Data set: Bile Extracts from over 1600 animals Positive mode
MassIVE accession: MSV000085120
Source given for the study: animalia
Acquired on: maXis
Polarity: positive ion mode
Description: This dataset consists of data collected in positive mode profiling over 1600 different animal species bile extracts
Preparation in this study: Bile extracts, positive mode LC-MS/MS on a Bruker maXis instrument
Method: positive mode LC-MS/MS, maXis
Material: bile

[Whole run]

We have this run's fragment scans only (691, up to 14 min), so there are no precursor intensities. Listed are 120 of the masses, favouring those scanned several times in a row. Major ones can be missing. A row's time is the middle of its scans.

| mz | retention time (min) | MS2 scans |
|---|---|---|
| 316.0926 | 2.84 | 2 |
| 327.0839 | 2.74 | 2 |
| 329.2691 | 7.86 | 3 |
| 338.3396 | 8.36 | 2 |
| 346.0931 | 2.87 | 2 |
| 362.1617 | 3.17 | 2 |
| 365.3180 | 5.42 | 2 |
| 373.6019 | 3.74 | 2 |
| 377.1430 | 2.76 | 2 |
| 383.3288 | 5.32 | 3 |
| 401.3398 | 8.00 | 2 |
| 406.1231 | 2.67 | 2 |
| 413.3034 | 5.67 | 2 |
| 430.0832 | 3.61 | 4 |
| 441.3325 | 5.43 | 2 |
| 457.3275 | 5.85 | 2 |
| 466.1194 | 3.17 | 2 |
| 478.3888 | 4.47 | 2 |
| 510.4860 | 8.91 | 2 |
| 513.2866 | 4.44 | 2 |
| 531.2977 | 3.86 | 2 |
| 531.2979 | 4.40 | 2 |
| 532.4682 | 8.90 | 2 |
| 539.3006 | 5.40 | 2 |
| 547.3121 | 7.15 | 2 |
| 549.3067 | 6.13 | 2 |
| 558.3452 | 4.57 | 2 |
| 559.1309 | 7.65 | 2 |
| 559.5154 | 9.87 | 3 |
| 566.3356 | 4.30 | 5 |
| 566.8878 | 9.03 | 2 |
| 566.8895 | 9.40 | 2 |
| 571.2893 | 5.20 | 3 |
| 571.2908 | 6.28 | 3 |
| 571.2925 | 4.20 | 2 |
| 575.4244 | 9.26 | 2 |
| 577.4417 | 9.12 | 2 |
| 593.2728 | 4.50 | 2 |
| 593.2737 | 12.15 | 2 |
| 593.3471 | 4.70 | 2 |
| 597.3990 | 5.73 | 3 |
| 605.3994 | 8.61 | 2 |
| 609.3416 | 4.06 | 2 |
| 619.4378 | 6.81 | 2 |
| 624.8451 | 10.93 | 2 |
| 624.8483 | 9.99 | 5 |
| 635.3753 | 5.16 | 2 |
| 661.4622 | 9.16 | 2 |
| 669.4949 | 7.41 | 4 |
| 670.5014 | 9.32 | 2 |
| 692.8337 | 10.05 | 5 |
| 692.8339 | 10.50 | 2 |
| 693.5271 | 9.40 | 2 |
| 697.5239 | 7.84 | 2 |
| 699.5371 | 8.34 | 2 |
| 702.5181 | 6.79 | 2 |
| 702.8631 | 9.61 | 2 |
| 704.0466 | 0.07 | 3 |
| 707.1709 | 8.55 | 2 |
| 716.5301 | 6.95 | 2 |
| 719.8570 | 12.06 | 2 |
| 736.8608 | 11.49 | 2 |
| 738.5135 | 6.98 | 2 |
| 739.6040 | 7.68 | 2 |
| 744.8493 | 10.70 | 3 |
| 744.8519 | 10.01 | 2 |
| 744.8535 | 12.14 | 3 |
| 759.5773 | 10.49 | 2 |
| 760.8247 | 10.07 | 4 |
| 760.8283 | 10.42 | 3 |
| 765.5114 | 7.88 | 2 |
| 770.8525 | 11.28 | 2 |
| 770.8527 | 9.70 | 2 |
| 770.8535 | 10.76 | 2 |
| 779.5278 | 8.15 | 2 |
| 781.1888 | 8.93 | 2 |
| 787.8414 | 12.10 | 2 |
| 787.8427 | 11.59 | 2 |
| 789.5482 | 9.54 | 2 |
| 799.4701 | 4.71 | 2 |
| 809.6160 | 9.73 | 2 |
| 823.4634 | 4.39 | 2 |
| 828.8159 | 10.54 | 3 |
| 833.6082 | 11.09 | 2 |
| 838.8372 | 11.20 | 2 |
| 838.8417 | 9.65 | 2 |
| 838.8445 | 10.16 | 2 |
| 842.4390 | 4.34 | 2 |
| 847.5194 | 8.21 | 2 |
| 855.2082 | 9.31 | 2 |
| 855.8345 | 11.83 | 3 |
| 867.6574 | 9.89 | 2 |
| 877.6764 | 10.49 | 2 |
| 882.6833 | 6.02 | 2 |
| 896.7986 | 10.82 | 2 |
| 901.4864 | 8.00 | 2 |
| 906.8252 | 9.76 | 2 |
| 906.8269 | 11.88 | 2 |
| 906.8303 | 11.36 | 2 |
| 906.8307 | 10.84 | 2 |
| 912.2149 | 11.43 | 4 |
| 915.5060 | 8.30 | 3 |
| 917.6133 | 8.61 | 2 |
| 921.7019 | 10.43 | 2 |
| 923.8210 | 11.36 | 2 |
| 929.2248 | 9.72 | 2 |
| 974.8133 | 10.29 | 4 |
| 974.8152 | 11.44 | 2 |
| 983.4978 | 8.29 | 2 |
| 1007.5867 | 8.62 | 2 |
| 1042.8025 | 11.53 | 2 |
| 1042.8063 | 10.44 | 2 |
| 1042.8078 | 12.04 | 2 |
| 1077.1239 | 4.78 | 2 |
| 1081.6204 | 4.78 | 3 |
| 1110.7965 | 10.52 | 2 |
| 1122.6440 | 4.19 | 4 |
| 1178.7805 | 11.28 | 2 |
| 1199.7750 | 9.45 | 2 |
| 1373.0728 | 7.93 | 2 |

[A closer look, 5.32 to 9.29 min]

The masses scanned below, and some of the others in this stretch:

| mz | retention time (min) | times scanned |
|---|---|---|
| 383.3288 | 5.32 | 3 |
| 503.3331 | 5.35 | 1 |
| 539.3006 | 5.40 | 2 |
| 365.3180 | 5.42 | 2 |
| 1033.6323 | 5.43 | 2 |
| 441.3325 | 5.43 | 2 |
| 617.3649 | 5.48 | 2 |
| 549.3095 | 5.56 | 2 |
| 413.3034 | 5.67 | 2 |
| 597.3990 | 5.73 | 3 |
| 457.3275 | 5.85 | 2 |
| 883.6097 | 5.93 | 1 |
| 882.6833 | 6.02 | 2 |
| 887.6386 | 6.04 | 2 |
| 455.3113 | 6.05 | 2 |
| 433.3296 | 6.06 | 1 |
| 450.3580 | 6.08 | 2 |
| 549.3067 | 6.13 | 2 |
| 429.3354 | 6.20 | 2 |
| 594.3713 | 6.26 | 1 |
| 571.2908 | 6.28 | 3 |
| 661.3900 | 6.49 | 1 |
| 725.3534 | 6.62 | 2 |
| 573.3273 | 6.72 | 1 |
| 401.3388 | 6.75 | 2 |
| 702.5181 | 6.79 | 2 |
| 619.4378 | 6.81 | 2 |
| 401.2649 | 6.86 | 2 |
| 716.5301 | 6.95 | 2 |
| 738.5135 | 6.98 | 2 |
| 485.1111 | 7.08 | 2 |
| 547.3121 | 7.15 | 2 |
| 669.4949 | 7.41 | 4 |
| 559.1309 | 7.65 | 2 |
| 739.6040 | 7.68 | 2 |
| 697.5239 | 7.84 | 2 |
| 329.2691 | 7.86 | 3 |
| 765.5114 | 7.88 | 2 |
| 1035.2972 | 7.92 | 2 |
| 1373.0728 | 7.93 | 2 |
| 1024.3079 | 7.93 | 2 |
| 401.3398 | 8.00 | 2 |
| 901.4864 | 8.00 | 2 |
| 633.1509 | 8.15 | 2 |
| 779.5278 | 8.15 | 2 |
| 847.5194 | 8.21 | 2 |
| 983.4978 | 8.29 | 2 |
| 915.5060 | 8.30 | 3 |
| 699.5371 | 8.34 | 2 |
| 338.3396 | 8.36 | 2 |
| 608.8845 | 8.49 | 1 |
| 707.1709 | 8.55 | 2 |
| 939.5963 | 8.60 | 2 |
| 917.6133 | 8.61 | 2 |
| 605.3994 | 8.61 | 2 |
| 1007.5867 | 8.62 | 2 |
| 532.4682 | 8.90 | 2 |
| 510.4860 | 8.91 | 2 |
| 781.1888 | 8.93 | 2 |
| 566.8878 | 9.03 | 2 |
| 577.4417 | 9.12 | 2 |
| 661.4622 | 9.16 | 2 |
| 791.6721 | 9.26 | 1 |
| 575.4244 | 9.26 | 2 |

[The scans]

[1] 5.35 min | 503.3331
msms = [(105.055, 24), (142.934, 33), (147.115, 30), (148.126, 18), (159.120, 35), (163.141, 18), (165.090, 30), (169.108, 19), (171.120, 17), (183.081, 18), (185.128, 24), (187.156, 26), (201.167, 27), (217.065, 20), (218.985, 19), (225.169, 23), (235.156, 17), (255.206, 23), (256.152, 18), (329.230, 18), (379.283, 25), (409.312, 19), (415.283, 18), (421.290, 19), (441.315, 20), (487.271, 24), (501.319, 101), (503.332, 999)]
Ion formula probably C28H48NaO6+.

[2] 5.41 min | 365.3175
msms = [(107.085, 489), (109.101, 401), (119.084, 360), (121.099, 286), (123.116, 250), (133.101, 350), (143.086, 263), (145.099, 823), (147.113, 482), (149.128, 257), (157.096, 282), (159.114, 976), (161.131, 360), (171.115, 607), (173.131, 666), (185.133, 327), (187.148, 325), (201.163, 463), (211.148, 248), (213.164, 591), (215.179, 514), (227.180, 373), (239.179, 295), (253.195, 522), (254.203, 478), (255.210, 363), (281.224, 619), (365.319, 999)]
Ion formula probably C27H41+. (p = 0.79).
Peaks: 107.085 C8H11+; 109.101 C8H13+; 119.084 C9H11+; 121.099 C9H13+; 123.116 C9H15+; 133.101 C10H13+; 143.086 C11H11+; 161.131 C12H17+; 171.115 C13H15+; 173.131 C13H17+; 185.133 C14H17+; 187.148 C14H19+; 201.163 C15H21+; 211.148 C16H19+; 213.164 C16H21+; 215.179 C16H23+; 227.180 C17H23+; 239.179 C18H23+; 253.195 C19H25+; 255.210 C19H27+; 281.224 C21H29+ (loss of C6H12); 365.319 precursor

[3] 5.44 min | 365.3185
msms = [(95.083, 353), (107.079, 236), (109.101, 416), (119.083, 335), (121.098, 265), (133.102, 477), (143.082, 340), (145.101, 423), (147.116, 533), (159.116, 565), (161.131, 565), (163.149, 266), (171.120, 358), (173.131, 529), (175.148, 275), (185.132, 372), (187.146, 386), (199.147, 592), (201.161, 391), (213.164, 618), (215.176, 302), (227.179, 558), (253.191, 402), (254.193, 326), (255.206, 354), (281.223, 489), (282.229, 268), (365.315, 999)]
Fragments with one fitting formula: 163.149 C12H19+, 145.101 C11H13+, 133.102 C10H13+, 109.101 C8H13+. Candidate ion formulas, none certain: C27H41+, score 0.36. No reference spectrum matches.

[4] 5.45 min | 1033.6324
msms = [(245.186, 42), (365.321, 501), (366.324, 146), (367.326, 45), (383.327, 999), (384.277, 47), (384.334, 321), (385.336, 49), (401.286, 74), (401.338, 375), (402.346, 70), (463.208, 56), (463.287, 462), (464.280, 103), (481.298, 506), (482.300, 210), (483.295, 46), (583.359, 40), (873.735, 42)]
Ion formula probably C54H97O14S2+. (p = 0.57).
Peaks: 383.327 C27H43O+; 401.338 C27H45O2+

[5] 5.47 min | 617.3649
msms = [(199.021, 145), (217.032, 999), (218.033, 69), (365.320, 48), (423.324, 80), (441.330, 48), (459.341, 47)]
C33H54NaO9+; most likely C33H54O9 as [M+Na]+. No structure assigned. (p = 0.96). Class: Steroids and steroid derivatives.
Peaks: 199.021 C6H8NaO6+; 217.032 C6H10NaO7+; 441.330 C27H46NaO3+; 459.341 C27H48NaO4+

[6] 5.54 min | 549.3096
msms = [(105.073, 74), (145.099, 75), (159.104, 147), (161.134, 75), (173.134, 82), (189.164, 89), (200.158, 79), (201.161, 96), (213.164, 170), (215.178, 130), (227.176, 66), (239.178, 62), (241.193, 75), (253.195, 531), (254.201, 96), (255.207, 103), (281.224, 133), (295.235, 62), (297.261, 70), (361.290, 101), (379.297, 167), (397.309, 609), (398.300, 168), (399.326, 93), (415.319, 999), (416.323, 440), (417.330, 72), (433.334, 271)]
C27H49O9S+; most likely C27H48O9S as [M+H]+. No structure assigned. Much of the strong signal is not assigned to this ion.

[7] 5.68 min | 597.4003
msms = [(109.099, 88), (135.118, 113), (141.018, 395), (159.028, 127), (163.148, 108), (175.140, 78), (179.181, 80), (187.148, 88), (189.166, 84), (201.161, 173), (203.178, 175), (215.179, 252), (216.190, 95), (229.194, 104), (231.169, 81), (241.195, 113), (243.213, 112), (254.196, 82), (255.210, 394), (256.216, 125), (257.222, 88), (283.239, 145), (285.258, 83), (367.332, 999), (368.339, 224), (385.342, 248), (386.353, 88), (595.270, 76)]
Ion formula probably C33H57O9+. This ion alone may not settle the call. (p = 0.87).
Peaks: 141.018 C6H5O4+; 159.028 C6H7O5+; 163.148 C12H19+; 187.148 C14H19+; 203.178 C15H23+; 215.179 C16H23+; 229.194 C17H25+; 241.195 C18H25+; 255.210 C19H27+; 283.239 C21H31+; 285.258 C21H33+; 367.332 C27H43+

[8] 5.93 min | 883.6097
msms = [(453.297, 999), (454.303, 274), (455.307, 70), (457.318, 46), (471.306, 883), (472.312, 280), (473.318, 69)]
[2M+Na]+ of C27H42O4; best candidate, uncertain: CC(CCCC(C)C1CCC2C3C(O)CC4=CC(=O)CCC4(C)C3CCC12C)C(=O)O. This ion alone may not settle the call. (p = 0.62).
Peaks: 457.318 C25H45O7+

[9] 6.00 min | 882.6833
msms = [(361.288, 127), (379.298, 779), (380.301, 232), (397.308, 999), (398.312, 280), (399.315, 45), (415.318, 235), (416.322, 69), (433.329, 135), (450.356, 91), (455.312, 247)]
C54H92NO8+; most likely C27H44O4 as [2M+NH4]+. No structure assigned. (p = 0.82). Class: Steroids and steroid derivatives. This ion alone may not settle the call.
Peaks: 361.288 C27H37+; 379.298 C27H39O+; 397.308 C27H41O2+; 415.318 C27H43O3+; 433.329 C27H45O4+; 450.356 C27H48NO4+; 455.312 C29H43O4+

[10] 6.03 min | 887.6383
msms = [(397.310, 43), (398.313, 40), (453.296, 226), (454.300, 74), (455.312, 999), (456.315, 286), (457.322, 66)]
Comes out with scan 9, and the two masses fit one molecule, C27H44O4, as [2M+NH4]+ there and [2M+Na]+ here. That would make the ion C54H88NaO8+.

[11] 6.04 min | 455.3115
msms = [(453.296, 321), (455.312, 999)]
Elutes with scan 9, and the two masses fit one molecule, C27H44O4, as [2M+NH4]+ there and [M+Na]+ here. That would make the ion C27H44NaO4+.

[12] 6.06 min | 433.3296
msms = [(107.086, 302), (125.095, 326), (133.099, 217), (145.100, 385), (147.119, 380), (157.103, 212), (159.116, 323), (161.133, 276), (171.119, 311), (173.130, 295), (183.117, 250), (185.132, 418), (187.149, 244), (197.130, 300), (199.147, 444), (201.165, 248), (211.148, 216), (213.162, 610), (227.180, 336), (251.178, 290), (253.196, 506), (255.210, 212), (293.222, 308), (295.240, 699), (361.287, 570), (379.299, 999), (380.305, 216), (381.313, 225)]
Appears at about the same time as scan 9, and together they fit one molecule, C27H44O4, as [2M+NH4]+ there and [M+H]+ here. So this ion is probably C27H45O4+.
Peaks: 107.086 C8H11+; 145.100 C11H13+; 159.116 C12H15+; 161.133 C12H17+; 173.130 C13H17+; 183.117 C14H15+; 185.132 C14H17+; 187.149 C14H19+; 199.147 C15H19+; 201.165 C15H21+; 211.148 C16H19+; 213.162 C16H21+; 227.180 C17H23+; 255.210 C19H27+; 361.287 C27H37+; 379.299 C27H39O+ (loss of 3 H2O)

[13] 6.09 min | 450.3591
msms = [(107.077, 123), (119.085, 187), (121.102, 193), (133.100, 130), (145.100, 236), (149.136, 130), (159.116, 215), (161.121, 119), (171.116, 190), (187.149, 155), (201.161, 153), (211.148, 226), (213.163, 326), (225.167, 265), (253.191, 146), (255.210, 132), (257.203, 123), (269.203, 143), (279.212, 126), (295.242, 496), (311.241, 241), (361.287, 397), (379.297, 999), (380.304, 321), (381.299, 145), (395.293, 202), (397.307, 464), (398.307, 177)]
Appears at about the same time as scan 9, and the two masses fit one molecule, C27H44O4, as [2M+NH4]+ there and [M+NH4]+ here. That would make the ion C27H48NO4+.
Structure candidates for C27H44O4 [M+NH4]+, most likely first: 0.18 Calcitetrol, C=C1C(=CC=C2CCCC3(C)C2CCC3C(C)CCC(O)C(C)(C)O)CC(O)CC1O; 0.04 1alpha,23S,25-trihydroxycholecalciferol, C=C1C(=CC=C2CCCC3(C)C2CCC3C(C)CC(O)CC(C)(C)O)CC(O)CC1O; 0.78 other
Peaks: 119.085 C9H11+; 121.102 C9H13+; 133.100 C10H13+; 145.100 C11H13+; 159.116 C12H15+; 171.116 C13H15+; 187.149 C14H19+; 211.148 C16H19+; 213.163 C16H21+; 361.287 C27H37+; 379.297 C27H39O+; 397.307 C27H41O2+ (loss of 2 H2O + NH3); 398.307 C26H40NO2+

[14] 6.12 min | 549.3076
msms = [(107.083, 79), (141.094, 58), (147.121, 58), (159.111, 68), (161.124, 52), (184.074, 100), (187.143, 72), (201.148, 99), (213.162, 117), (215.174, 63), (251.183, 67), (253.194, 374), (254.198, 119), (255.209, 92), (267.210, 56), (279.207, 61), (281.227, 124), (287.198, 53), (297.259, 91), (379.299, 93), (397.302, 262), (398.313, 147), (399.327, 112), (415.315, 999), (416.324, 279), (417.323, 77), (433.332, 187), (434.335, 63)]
C27H49O9S+; most likely C27H48O9S as [M+H]+. No structure assigned. Much of the strong signal is not assigned to this ion.

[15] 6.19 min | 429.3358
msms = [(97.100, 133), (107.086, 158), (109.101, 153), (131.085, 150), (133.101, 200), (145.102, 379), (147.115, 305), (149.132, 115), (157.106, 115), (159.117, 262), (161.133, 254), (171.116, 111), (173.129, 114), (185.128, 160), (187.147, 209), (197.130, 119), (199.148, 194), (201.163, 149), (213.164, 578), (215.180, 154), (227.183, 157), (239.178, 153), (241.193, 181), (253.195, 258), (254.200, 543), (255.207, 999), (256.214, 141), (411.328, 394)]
Ion formula C28H45O3+; adduct and structure open. (p = 1.00). Class: Steroids and steroid derivatives.
Peaks: 97.100 C7H13+; 107.086 C8H11+; 109.101 C8H13+; 131.085 C10H11+; 133.101 C10H13+; 145.102 C11H13+; 149.132 C11H17+; 159.117 C12H15+; 161.133 C12H17+; 171.116 C13H15+; 187.147 C14H19+; 199.148 C15H19+; 201.163 C15H21+; 213.164 C16H21+; 215.180 C16H23+; 239.178 C18H23+; 241.193 C18H25+; 253.195 C19H25+; 411.328 C28H43O2+ (loss of H2O)

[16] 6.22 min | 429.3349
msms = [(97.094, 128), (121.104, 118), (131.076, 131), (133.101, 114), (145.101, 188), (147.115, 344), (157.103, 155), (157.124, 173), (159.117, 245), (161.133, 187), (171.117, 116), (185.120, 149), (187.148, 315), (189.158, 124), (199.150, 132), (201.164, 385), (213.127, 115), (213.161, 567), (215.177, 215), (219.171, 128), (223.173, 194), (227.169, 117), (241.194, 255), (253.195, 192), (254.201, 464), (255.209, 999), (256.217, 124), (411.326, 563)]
Ion formula C28H45O3+; adduct and structure open. (p = 1.00). Class: Steroids and steroid derivatives.
Peaks: 133.101 C10H13+; 145.101 C11H13+; 159.117 C12H15+; 161.133 C12H17+; 171.117 C13H15+; 187.148 C14H19+; 199.150 C15H19+; 201.164 C15H21+; 213.127 C15H17O+; 215.177 C16H23+; 241.194 C18H25+; 253.195 C19H25+; 255.209 C19H27+; 411.326 C28H43O2+ (loss of H2O)

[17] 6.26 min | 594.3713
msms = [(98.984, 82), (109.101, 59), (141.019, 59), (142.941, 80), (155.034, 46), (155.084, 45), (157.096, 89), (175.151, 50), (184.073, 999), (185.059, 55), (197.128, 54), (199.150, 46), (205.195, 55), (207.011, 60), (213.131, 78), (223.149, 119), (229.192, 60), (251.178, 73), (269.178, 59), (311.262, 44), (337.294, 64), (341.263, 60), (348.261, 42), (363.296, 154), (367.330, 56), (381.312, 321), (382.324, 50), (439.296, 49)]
Ion formula probably C27H58NNaO9P+. This ion alone may not settle the call. (p = 0.55).
Peaks: 109.101 C8H13+; 141.019 C6H5O4+; 155.034 C7H7O4+; 185.059 C12H9O2+; 205.195 C15H25+; 223.149 C17H19+; 341.263 C18H38NaO4+; 439.296 C25H44O4P+

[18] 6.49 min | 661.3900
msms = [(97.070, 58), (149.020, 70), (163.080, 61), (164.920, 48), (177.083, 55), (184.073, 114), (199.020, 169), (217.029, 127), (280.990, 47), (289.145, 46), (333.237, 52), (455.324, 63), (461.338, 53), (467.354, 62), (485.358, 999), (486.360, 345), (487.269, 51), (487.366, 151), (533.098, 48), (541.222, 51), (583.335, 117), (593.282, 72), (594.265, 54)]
Ion formula probably C35H58NaO10+. (p = 0.66).
Peaks: 149.020 C6H6NaO3+; 199.020 C6H8NaO6+; 289.145 C17H21O4+; 333.237 C19H34NaO3+; 455.324 C22H47O9+; 485.358 C29H50NaO4+; 487.269 C26H40NaO7+

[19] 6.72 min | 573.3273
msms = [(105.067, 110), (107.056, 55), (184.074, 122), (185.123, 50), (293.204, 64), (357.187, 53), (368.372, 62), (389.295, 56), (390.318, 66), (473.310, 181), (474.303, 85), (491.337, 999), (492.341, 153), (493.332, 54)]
Ion formula probably C28H55KO7P+. This ion alone may not settle the call.

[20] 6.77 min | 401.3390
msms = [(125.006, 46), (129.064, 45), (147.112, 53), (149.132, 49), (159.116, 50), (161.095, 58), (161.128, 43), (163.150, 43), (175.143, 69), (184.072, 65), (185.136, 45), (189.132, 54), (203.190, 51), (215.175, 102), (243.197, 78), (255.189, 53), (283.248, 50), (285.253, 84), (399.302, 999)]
Ion formula C27H45O2+; adduct and structure open. A better scan would help confirm this. Much of the strong signal is not assigned to this ion.

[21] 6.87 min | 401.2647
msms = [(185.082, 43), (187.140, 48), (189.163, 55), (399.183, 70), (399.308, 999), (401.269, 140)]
Ion formula probably C25H37O4+. A better scan would help confirm this. Much of the strong signal is not assigned to this ion.

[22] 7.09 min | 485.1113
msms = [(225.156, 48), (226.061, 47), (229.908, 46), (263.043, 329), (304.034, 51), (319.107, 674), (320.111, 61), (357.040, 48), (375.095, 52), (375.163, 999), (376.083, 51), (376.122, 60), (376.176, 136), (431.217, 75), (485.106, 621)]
Ion formula probably C23H21F3N2NaO3S+. This ion alone may not settle the call.

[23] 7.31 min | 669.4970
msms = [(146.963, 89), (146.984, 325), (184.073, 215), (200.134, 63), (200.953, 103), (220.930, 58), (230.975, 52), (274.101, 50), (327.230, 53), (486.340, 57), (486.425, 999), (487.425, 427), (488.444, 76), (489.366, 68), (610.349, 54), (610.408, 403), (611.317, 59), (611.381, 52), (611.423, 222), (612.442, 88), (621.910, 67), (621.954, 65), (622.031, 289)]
C35H71N2NaO6P+; most likely C35H71N2O6P as [M+Na]+. No structure assigned. (p = 0.90). Class: Sphingolipids. A better scan would help confirm this.
Peaks: 146.984 C4H4O4P+

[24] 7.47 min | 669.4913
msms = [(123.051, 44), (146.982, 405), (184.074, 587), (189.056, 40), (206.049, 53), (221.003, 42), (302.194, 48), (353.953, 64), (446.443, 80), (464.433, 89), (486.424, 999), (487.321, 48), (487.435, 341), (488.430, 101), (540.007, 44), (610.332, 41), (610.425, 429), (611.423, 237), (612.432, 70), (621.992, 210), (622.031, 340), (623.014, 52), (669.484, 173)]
C35H71N2NaO6P+; most likely C35H71N2O6P as [M+Na]+. No structure assigned. (p = 0.90). Class: Sphingolipids. A better scan would help confirm this.
Peaks: 146.982 C2H5NaO4P+; 487.321 C26H48O6P+; 610.425 C32H62NNaO6P+ (loss of C3H9N); 612.432 C32H64NNaO6P+ (loss of C3H7N)

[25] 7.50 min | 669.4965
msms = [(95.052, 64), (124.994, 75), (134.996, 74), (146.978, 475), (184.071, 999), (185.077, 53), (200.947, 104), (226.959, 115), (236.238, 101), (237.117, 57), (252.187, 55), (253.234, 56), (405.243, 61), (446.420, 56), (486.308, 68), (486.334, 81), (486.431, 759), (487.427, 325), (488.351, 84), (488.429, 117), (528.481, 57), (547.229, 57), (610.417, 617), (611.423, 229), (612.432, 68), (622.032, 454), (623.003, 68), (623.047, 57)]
Ion formula C35H71N2NaO6P+; adduct and structure open. (p = 0.93). Class: Sphingolipids. A better scan would help confirm this.
Peaks: 124.994 C2H2N2NaO3+; 236.238 C16H30N+; 405.243 C20H38O6P+; 610.417 C32H62NNaO6P+ (loss of C3H9N); 612.432 C32H64NNaO6P+ (loss of C3H7N)

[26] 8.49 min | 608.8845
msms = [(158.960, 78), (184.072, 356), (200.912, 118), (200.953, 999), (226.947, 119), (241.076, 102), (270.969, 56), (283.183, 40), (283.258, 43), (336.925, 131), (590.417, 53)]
Likely inorganic or metal-containing ion. A better scan would help confirm this. (p = 0.78)

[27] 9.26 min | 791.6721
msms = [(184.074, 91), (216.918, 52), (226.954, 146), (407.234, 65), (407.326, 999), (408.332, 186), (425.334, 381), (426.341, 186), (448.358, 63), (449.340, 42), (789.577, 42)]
Ion formula C54H88NaO2+; adduct and structure open. (p = 0.97). Class: Steroids and steroid derivatives.
Peaks: 407.326 C27H44NaO+; 425.334 C27H46NaO2+

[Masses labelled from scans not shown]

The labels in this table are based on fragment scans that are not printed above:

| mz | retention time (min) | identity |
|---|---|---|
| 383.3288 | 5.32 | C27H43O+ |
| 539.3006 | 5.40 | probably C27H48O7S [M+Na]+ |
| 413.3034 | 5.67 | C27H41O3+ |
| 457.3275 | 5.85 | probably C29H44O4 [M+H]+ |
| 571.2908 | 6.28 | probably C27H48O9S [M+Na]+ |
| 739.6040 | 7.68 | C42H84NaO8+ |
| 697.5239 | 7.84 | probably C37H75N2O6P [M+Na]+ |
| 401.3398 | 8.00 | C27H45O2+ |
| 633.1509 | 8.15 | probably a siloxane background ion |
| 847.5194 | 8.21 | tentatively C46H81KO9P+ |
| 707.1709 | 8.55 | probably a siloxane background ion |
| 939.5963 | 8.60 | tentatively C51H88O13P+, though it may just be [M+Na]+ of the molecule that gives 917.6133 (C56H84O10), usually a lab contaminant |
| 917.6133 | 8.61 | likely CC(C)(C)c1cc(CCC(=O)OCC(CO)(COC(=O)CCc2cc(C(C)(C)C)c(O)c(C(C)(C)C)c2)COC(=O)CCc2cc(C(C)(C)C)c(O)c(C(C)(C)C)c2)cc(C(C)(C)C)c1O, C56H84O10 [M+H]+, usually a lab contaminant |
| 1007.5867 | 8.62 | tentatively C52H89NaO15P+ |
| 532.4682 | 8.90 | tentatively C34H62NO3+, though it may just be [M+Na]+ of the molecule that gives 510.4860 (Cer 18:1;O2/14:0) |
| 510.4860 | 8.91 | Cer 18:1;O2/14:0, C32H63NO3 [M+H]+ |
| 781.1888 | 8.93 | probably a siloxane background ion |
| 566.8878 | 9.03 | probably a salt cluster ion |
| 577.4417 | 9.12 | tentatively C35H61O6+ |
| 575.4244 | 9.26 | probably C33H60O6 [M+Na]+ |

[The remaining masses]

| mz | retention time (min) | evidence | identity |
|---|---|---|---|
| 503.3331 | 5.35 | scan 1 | tentatively C28H48NaO6+ |
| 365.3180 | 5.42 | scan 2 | tentatively C27H41+ |
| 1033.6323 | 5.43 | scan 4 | tentatively C54H97O14S2+ |
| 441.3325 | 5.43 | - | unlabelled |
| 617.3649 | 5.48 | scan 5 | probably C33H54O9 [M+Na]+ |
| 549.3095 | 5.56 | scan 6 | probably C27H48O9S [M+H]+ (the spectrum may be mixed) |
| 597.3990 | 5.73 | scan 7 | tentatively C33H57O9+ |
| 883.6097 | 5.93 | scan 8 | tentatively CC(CCCC(C)C1CCC2C3C(O)CC4=CC(=O)CCC4(C)C3CCC12C)C(=O)O, C27H42O4 [2M+Na]+ |
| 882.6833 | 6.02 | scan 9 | probably C27H44O4 [2M+NH4]+ |
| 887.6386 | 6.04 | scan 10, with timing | probably [2M+Na]+ of the molecule that gives 882.6833 (C27H44O4) |
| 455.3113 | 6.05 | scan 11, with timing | probably [M+Na]+ of the molecule that gives 882.6833 (C27H44O4) |
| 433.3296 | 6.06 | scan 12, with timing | probably [M+H]+ of the molecule that gives 882.6833 (C27H44O4) |
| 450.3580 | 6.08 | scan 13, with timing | probably [M+NH4]+ of the molecule that gives 882.6833 (C27H44O4) |
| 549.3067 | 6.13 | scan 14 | probably C27H48O9S [M+H]+ (the spectrum may be mixed) |
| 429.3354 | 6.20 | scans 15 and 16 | C28H45O3+ |
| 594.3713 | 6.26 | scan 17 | tentatively C27H58NNaO9P+ |
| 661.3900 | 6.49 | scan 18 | tentatively C35H58NaO10+ |
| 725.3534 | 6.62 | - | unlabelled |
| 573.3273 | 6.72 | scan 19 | tentatively C28H55KO7P+ |
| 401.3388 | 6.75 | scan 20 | probably C27H45O2+ (the spectrum may be mixed) |
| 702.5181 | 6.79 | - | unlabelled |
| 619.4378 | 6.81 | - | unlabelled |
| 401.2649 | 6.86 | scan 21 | tentatively C25H37O4+ (the spectrum may be mixed) |
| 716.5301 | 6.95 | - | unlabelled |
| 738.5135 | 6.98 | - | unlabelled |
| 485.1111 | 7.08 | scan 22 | tentatively C23H21F3N2NaO3S+ |
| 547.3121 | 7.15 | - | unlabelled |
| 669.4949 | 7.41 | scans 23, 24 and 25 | probably C35H71N2O6P [M+Na]+ |
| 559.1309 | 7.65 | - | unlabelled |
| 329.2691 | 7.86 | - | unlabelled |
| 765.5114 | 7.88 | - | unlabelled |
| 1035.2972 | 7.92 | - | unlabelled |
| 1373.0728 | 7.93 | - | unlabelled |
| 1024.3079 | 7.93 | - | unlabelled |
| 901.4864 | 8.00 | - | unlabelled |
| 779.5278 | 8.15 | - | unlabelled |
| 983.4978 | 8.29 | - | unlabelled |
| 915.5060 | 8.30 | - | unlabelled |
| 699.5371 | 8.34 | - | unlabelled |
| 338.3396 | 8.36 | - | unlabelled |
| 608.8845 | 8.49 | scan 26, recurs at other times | probably an inorganic or metal-containing ion (perhaps background, or a peak's tail) |
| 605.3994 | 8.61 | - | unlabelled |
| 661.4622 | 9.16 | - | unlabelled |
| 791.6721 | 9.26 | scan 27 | C54H88NaO2+ |

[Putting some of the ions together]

- At 6.02 min, 5 masses probably come from one molecule, C27H44O4: 882.6833 [2M+NH4]+, 433.3296 [M+H]+, 455.3113 [M+Na]+, 450.3580 [M+NH4]+ and 887.6386 [2M+Na]+.